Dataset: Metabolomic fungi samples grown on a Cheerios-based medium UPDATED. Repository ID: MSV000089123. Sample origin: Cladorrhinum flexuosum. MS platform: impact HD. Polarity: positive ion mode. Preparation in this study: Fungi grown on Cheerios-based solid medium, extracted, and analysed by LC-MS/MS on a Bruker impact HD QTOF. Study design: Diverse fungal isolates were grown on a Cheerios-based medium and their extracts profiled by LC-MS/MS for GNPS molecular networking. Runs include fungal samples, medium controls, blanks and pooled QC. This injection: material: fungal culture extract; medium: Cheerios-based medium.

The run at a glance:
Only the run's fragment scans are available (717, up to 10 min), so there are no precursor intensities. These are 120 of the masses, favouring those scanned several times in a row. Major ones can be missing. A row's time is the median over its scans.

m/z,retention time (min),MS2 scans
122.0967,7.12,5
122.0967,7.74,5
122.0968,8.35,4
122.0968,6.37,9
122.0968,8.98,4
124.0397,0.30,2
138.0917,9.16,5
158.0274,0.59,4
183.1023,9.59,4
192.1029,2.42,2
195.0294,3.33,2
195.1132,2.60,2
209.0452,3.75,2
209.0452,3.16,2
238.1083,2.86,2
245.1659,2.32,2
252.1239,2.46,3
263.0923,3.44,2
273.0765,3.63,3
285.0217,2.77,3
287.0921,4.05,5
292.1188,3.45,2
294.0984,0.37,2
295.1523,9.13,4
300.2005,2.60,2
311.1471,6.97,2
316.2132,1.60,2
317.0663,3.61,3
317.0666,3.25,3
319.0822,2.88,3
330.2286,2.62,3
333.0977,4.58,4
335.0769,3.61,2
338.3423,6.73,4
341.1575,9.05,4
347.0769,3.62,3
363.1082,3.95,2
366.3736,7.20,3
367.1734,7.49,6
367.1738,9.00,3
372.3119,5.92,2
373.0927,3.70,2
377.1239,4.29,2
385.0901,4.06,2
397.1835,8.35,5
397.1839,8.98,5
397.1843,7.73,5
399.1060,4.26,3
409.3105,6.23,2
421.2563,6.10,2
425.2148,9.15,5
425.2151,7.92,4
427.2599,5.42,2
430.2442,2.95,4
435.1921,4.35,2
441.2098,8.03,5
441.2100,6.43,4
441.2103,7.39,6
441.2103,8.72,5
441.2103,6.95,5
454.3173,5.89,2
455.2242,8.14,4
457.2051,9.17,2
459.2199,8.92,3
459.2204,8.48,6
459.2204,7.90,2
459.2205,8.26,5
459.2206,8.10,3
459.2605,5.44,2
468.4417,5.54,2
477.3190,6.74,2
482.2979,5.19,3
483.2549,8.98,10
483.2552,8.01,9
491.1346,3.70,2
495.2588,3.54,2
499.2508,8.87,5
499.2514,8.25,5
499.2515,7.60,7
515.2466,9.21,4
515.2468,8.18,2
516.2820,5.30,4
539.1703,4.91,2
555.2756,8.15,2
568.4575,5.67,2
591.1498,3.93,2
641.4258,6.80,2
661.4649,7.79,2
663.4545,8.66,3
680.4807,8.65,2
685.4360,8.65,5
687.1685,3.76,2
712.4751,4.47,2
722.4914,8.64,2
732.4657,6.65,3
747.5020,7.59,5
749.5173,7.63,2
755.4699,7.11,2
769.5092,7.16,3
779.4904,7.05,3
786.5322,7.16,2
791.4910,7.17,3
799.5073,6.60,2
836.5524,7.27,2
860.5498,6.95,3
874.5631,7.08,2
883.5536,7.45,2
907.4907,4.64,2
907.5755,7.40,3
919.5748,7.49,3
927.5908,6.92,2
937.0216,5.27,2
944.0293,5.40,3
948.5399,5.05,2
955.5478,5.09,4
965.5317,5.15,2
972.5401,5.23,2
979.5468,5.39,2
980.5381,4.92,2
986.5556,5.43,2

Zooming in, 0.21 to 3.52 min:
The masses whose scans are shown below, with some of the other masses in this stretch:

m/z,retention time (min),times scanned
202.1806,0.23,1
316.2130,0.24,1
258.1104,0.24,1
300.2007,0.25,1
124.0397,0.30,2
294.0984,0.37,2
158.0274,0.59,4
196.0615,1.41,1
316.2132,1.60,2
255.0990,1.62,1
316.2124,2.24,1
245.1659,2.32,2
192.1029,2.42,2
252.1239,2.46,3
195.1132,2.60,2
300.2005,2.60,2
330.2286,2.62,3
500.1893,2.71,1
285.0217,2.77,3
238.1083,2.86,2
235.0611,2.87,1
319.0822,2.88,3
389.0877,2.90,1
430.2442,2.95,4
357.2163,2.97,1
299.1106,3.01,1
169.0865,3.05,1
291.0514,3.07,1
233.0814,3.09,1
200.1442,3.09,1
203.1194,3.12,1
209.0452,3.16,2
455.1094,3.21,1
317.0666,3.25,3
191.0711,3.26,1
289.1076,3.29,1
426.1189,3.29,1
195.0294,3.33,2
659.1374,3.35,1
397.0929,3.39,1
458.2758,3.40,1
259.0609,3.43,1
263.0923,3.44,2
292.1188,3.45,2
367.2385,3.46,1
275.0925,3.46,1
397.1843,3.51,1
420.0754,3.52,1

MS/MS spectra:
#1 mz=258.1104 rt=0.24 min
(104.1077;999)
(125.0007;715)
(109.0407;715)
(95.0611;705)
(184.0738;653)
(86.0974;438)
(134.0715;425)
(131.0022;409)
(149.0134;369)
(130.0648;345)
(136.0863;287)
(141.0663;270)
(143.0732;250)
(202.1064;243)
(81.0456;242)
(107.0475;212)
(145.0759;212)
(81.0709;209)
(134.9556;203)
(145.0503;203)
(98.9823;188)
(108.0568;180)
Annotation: Tentative composition C8H21NO6P+.

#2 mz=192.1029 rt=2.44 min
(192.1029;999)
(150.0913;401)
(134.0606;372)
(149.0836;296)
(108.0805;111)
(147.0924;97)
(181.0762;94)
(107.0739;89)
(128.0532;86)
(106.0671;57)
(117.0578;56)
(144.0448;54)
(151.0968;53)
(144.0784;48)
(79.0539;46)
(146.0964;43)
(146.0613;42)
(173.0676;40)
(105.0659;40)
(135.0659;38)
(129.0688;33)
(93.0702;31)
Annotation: The ion is C11H14NO2+. Estimated probability 1.00.
Peak assignments: 192.1029 precursor; 150.0913 C9H12NO+; 149.0836 C9H11NO+•; 146.0964 C10H12N+; 146.0613 C9H8NO+; 144.0448 C9H6NO+; 134.0606 C8H8NO+; 117.0578 C8H7N+•; 108.0805 C7H10N+; 107.0739 C7H9N+•; 93.0702 C7H9+; 79.0539 C6H7+

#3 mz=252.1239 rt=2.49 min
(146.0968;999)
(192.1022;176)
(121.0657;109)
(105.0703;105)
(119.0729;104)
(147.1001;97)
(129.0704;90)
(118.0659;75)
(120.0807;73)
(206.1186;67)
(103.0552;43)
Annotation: Ion C13H18NO4+, likely [M+H]+ of C13H17NO4; structure open. Estimated probability 1.00. Class: Carboxylic acids and derivatives.
Peak assignments: 206.1186 C12H16NO2+; 192.1022 C11H14NO2+; 146.0968 C10H12N+; 129.0704 C10H9+; 121.0657 C8H9O+; 120.0807 C8H10N+; 119.0729 C8H9N+•; 118.0659 C8H8N+; 105.0703 C8H9+; 103.0552 C8H7+
Structure candidates for C13H17NO4 [M+H]+, most likely first: 1-methyl hydrogen 3-phenyl-2(s),2'(s)-iminodipropionate, COC(=O)C(Cc1ccccc1)NC(C)C(=O)O 24%; not listed 76%

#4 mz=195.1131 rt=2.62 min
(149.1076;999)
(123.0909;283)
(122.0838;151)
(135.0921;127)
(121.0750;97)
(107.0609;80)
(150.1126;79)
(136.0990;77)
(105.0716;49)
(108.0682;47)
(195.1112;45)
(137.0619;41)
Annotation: Ion C10H15N2O2+, likely [M+H]+ of C10H14N2O2; structure open. Estimated probability 0.89. Class: Diazines. A better scan would help confirm this.
Peak assignments: 149.1076 C9H13N2+; 135.0921 C8H11N2+; 122.0838 C7H10N2+•; 107.0609 C6H7N2+
Structure candidates for C10H14N2O2 [M+H]+, most likely first: 4-(5,6-dimethylpyrazin-2-yl)butanoic acid, Cc1ncc(CCCC(=O)O)nc1C 9%; Cc1cnc(C)c(CCCC(=O)O)n1 (in silico) 6%; Cc1cnc(CCCC(=O)O)c(C)n1 (in silico) 3%; not listed 82%

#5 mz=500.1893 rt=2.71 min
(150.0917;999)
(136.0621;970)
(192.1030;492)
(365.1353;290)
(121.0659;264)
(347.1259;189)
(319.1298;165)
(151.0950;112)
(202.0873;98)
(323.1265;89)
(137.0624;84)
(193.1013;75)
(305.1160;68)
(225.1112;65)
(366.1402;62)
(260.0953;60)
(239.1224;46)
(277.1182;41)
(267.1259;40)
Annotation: Ion C22H26N7O7+, likely [M+H]+ of C22H25N7O7; structure open. Estimated probability 0.98.
Peak assignments: 365.1353 C17H21N2O7+; 323.1265 C16H15N6O2+; 319.1298 C16H19N2O5+; 305.1160 C16H13N6O+; 267.1259 C15H15N4O+; 225.1112 C8H13N6O2+; 202.0873 C12H12NO2+; 193.1013 C15H13+; 192.1030 C11H14NO2+; 150.0917 C9H12NO+; 136.0621 C5H6N5+; 121.0659 C8H9O+
Structure candidates for C22H25N7O7 [M+H]+, most likely first: COc1ccc(CC(NC(C)=O)C(=O)NC2C(C(=O)O)OC(n3cnc4c(N)ncnc43)C2O)cc1 (in silico) 18%; not listed 82%

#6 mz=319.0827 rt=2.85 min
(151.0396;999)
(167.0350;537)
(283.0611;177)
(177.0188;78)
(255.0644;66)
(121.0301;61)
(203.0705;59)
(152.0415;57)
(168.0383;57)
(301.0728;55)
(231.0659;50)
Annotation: Ion C16H15O7+, likely [M+H]+ of C16H14O7; structure open. Estimated probability 0.99.
Peak assignments: 301.0728 C16H13O6+; 283.0611 C16H11O5+; 231.0659 C13H11O4+; 203.0705 C12H11O3+; 177.0188 C9H5O4+; 167.0350 C8H7O4+; 151.0396 C8H7O3+
Structure candidates for C16H14O7 [M+H]+, most likely first: Octoketide 4b, Cc1cc(O)cc2c1C(=O)CC(O)(Cc1cc(=O)cc(O)o1)O2 29%; Cc1cc(O)cc(O)c1C(=O)Cc1cc(O)cc(O)c1C(=O)O (in silico) 7%; not listed 64%

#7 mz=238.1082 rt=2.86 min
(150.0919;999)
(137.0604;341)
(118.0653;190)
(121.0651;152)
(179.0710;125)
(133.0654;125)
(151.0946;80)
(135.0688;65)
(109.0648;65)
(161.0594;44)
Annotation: Ion C12H16NO4+, likely [M+H]+ of C12H15NO4; structure open. Estimated probability 0.99. Class: Carboxylic acids and derivatives.
Peak assignments: 179.0710 C10H11O3+; 161.0594 C10H9O2+; 150.0919 C9H12NO+; 133.0654 C9H9O+; 121.0651 C8H9O+; 118.0653 C8H8N+; 109.0648 C7H9O+

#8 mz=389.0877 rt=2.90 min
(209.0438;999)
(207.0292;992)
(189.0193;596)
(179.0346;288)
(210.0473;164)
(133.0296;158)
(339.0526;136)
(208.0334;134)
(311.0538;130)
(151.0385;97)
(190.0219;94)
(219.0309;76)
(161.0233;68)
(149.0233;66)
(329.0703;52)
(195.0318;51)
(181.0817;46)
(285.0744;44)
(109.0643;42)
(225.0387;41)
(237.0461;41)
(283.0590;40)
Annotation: Tentative composition C19H17O9+. Estimated probability 0.83.
Peak assignments: 339.0526 C18H11O7+; 207.0292 C10H7O5+; 179.0346 C9H7O4+; 161.0233 C9H5O3+; 149.0233 C8H5O3+; 133.0296 C8H5O2+; 109.0643 C7H9O+

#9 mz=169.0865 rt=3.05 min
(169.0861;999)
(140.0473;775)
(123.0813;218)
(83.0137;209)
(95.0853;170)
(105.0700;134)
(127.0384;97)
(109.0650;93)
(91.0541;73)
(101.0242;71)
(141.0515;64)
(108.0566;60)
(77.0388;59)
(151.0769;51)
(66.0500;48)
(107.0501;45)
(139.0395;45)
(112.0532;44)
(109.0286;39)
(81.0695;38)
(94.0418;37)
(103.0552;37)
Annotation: Ion C9H13O3+, likely [M+H]+ of C9H12O3; structure open. Estimated probability 0.98. Class: Pyrans.
Peak assignments: 169.0861 precursor; 151.0769 C9H11O2+; 140.0473 C7H8O3+•; 139.0395 C7H7O3+; 109.0650 C7H9O+; 109.0286 C6H5O2+; 107.0501 C7H7O+; 105.0700 C8H9+; 103.0552 C8H7+; 101.0242 C4H5O3+; 95.0853 C7H11+; 91.0541 C7H7+; 83.0137 C4H3O2+; 81.0695 C6H9+; 77.0388 C6H5+
Structure candidates for C9H12O3 [M+H]+, most likely first: Germicidin H, CCCc1cc(O)c(C)c(=O)o1 17%; 3-hydroxy-2-methyl-6-propylpyran-4-one, CCCc1cc(=O)c(O)c(C)o1 10%; 4-hydroxy-5-methyl-3-propylpyran-2-one, CCCc1c(O)c(C)coc1=O 6%; not listed 67%

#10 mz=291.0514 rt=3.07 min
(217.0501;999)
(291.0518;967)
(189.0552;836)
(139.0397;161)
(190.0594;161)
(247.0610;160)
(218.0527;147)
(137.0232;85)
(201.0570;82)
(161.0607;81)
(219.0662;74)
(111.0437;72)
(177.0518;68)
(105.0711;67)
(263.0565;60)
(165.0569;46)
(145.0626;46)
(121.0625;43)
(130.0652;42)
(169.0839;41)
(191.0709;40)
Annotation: Tentative composition C14H11O7+. Estimated probability 0.56.
Peak assignments: 291.0518 precursor; 263.0565 C13H11O6+; 247.0610 C13H11O5+; 219.0662 C12H11O4+; 217.0501 C12H9O4+; 191.0709 C11H11O3+; 189.0552 C11H9O3+; 161.0607 C10H9O2+; 139.0397 C7H7O3+; 137.0232 C7H5O3+; 111.0437 C6H7O2+

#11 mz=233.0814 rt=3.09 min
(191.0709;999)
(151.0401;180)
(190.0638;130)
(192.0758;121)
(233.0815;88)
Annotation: Ion C13H13O4+, likely [M+H]+ of C13H12O4; structure open. Estimated probability 1.00. Class: Benzopyrans.
Peak assignments: 233.0815 precursor; 191.0709 C11H11O3+; 190.0638 C11H10O3+•; 151.0401 C8H7O3+
Structure candidates for C13H12O4 [M+H]+, most likely first: Aloesone, CC(=O)Cc1cc(=O)c2c(C)cc(O)cc2o1 22%; 2-acetonyl-5-hydroxy-7-methyl chromone, CC(=O)Cc1cc(=O)c2c(O)cc(C)cc2o1 6%; not listed 72%

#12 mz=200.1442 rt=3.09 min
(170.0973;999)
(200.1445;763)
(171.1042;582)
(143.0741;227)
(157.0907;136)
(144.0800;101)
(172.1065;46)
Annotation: Ion C14H18N+, likely [M+H]+ of C14H17N; structure open. A better scan would help confirm this. Estimated probability 0.77.
Peak assignments: 200.1445 precursor; 171.1042 C12H13N+•; 170.0973 C12H12N+; 143.0741 C10H9N+•

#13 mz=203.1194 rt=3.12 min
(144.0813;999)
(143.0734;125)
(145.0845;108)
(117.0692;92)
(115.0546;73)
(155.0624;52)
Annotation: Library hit: N-Acetyltryptamine; C12H14N2O; [M+H]+; CC(=O)NCCc1c[nH]c2ccccc12. (Indoles and derivatives).
Peak assignments: 144.0813 C10H10N+ from *CCc1c[nH]c2ccccc12; 143.0734 C10H9N+•; 115.0546 C9H7+

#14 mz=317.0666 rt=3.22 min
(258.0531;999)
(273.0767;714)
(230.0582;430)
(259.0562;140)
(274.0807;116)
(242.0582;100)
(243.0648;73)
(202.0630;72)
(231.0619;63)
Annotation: The ion is C16H13O7+. Estimated probability 1.00.
Peak assignments: 273.0767 C15H13O5+; 258.0531 C14H10O5+•; 230.0582 C13H10O4+•

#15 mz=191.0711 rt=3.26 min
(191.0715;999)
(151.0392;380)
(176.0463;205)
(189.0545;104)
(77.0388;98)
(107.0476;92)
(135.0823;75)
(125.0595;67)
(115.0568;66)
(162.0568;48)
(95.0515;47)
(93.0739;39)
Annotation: Tentative composition C11H11O3+. Another ion of the same compound would help confirm this.

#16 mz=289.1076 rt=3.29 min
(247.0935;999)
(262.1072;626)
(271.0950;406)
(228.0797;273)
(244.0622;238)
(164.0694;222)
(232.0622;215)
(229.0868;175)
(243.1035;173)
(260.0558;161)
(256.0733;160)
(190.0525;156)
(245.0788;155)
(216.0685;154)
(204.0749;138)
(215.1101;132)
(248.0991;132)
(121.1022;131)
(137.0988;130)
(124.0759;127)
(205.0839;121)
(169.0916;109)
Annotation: Ion C16H17O5+, likely [M+H]+ of C16H16O5; structure open. Some main peaks are unassigned, so the spectrum may be mixed.

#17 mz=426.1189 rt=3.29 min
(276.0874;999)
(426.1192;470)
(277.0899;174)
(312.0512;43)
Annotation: Ranked ion formulas (unconfirmed): C22H20NO8+, score 0.74; C14H24N3O10S+, score 0.24. Assuming C22H20NO8+: assigned product ions: 312.0512 C16H10NO6+, 276.0874 C14H14NO5+.

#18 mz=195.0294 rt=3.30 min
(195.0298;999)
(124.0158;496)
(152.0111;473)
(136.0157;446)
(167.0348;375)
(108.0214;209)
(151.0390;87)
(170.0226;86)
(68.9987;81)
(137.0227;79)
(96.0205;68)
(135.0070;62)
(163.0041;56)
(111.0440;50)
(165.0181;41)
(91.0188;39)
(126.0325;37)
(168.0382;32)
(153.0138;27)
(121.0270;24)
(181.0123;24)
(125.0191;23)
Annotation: The ion is C9H7O5+. Estimated probability 0.99.
Peak assignments: 195.0298 precursor; 167.0348 C8H7O4+; 165.0181 C8H5O4+; 152.0111 C7H4O4+•; 151.0390 C8H7O3+; 136.0157 C7H4O3+•; 124.0158 C6H4O3+•; 111.0440 C6H7O2+; 108.0214 C6H4O2+•; 96.0205 C5H4O2+•

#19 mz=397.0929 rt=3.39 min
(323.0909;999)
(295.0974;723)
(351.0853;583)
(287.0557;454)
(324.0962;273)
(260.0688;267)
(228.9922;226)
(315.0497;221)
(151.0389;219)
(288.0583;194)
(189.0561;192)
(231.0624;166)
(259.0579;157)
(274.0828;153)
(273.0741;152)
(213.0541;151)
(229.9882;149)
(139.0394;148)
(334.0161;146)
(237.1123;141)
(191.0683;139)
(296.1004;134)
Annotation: The ion is C21H17O8+.

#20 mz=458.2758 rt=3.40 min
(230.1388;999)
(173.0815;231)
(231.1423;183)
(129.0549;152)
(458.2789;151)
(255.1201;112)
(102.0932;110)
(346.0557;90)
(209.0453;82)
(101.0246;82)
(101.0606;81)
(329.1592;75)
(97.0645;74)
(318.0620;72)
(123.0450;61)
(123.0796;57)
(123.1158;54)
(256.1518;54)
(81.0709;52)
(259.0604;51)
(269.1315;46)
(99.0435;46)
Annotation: Ion C23H40NO8+, likely [M+H]+ of C23H39NO8; structure open. A better scan would help confirm this. Estimated probability 0.86.
Peak assignments: 458.2789 precursor; 230.1388 C11H20NO4+; 209.0453 C10H9O5+; 173.0815 C8H13O4+; 129.0549 C6H9O3+; 101.0606 C5H9O2+; 101.0246 C4H5O3+; 99.0435 C5H7O2+; 97.0645 C6H9O+; 81.0709 C6H9+
Structure candidates for C23H39NO8 [M+H]+, most likely first: CCOC(=O)CCC(=O)OCCN1C(C)(C)CC(OC(=O)CCC(=O)OCC)CC1(C)C (in silico) 18%; not listed 82%

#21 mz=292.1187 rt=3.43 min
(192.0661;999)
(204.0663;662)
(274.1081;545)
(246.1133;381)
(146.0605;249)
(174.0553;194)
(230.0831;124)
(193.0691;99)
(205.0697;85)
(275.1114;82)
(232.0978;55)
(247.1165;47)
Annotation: Ion C15H18NO5+, likely [M+H]+ of C15H17NO5; structure open. Estimated probability 0.96.
Peak assignments: 274.1081 C15H16NO4+; 246.1133 C14H16NO3+; 232.0978 C13H14NO3+; 230.0831 C13H12NO3+; 204.0663 C11H10NO3+; 192.0661 C10H10NO3+; 174.0553 C10H8NO2+; 146.0605 C9H8NO+

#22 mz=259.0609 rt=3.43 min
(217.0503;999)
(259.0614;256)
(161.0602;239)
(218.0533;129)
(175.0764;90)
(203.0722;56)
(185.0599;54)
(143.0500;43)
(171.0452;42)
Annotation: The ion is C14H11O5+. Estimated probability 1.00.
Peak assignments: 259.0614 precursor; 217.0503 C12H9O4+; 185.0599 C12H9O2+; 175.0764 C11H11O2+; 171.0452 C11H7O2+; 161.0602 C10H9O2+; 143.0500 C10H7O+

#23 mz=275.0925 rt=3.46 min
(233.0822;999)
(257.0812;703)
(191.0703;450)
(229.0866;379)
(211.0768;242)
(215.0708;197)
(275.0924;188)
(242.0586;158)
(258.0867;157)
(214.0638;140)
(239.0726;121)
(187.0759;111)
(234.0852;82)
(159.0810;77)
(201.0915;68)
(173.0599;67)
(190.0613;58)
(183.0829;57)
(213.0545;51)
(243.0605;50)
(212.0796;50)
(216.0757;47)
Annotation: Ion C15H15O5+, likely [M+H]+ of C15H14O5; structure open. Estimated probability 0.96.
Peak assignments: 275.0924 precursor; 257.0812 C15H13O4+; 242.0586 C14H10O4+•; 233.0822 C13H13O4+; 229.0866 C14H13O3+; 215.0708 C13H11O3+; 214.0638 C13H10O3+•; 213.0545 C13H9O3+; 211.0768 C14H11O2+; 201.0915 C13H13O2+; 191.0703 C11H11O3+; 187.0759 C12H11O2+; 173.0599 C11H9O2+; 159.0810 C11H11O+
Structure candidates for C15H14O5 [M+H]+, most likely first: atrochrysone, CC1(O)CC(=O)c2c(cc3cc(O)cc(O)c3c2O)C1 8%; 3,6,9-trihydroxy-3,7-dimethyl-2H-benzo[f]chromen-1-one, Cc1cc(O)cc2c3c(cc(O)c12)OC(C)(O)CC3=O 7%; not listed 85%

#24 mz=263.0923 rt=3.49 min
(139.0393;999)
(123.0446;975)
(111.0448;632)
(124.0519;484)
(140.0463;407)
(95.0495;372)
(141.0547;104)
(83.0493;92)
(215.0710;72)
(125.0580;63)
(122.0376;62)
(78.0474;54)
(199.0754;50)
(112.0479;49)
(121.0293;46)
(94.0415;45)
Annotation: Ion C14H15O5+, likely [M+H]+ of C14H14O5; structure open. Estimated probability 1.00. Class: Benzene and substituted derivatives.
Peak assignments: 215.0710 C13H11O3+; 199.0754 C13H11O2+; 141.0547 C7H9O3+; 139.0393 C7H7O3+; 124.0519 C7H8O2+•; 121.0293 C7H5O2+; 111.0448 C6H7O2+; 95.0495 C6H7O+; 83.0493 C5H7O+

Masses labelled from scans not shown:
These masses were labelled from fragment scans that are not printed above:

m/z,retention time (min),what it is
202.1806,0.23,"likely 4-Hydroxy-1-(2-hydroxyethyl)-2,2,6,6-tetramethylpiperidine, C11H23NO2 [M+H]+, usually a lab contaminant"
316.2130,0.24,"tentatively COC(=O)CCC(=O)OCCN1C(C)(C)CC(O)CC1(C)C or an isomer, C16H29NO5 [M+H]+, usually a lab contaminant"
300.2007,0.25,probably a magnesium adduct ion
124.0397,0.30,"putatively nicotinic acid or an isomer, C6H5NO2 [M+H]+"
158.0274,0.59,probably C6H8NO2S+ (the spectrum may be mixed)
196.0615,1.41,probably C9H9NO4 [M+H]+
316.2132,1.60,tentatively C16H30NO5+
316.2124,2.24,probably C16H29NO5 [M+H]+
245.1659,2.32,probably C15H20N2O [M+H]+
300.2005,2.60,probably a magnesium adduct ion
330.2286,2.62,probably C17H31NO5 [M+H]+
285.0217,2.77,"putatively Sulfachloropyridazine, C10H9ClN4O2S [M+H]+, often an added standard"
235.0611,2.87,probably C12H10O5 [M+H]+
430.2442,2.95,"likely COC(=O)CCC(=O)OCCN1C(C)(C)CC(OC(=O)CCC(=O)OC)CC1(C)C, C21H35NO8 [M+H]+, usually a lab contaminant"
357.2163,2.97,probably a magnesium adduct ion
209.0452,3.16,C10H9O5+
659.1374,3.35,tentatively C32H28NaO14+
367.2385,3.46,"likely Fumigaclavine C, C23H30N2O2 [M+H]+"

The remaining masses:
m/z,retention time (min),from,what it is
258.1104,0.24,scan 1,tentatively C8H21NO6P+
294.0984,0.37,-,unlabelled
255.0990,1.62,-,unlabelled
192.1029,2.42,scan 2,C11H14NO2+
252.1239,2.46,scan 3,probably C13H17NO4 [M+H]+
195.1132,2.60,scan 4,probably C10H14N2O2 [M+H]+
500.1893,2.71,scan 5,probably C22H25N7O7 [M+H]+
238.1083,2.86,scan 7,probably C12H15NO4 [M+H]+
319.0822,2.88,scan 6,probably C16H14O7 [M+H]+
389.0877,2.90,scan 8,tentatively C19H17O9+
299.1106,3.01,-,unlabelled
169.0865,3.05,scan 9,probably C9H12O3 [M+H]+
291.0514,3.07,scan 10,tentatively C14H11O7+
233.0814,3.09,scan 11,probably C13H12O4 [M+H]+
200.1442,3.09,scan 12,probably C14H17N [M+H]+
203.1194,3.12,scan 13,"putatively N-Acetyltryptamine, C12H14N2O [M+H]+"
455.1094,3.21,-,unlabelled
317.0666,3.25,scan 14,C16H13O7+
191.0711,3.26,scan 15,tentatively C11H11O3+
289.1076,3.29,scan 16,probably C16H16O5 [M+H]+ (the spectrum may be mixed)
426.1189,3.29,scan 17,unlabelled
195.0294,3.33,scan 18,C9H7O5+
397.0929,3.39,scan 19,probably C21H17O8+
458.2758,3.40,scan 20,probably C23H39NO8 [M+H]+
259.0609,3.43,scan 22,C14H11O5+
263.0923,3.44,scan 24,probably C14H14O5 [M+H]+
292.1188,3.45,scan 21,probably C15H17NO5 [M+H]+
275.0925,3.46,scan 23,probably C15H14O5 [M+H]+
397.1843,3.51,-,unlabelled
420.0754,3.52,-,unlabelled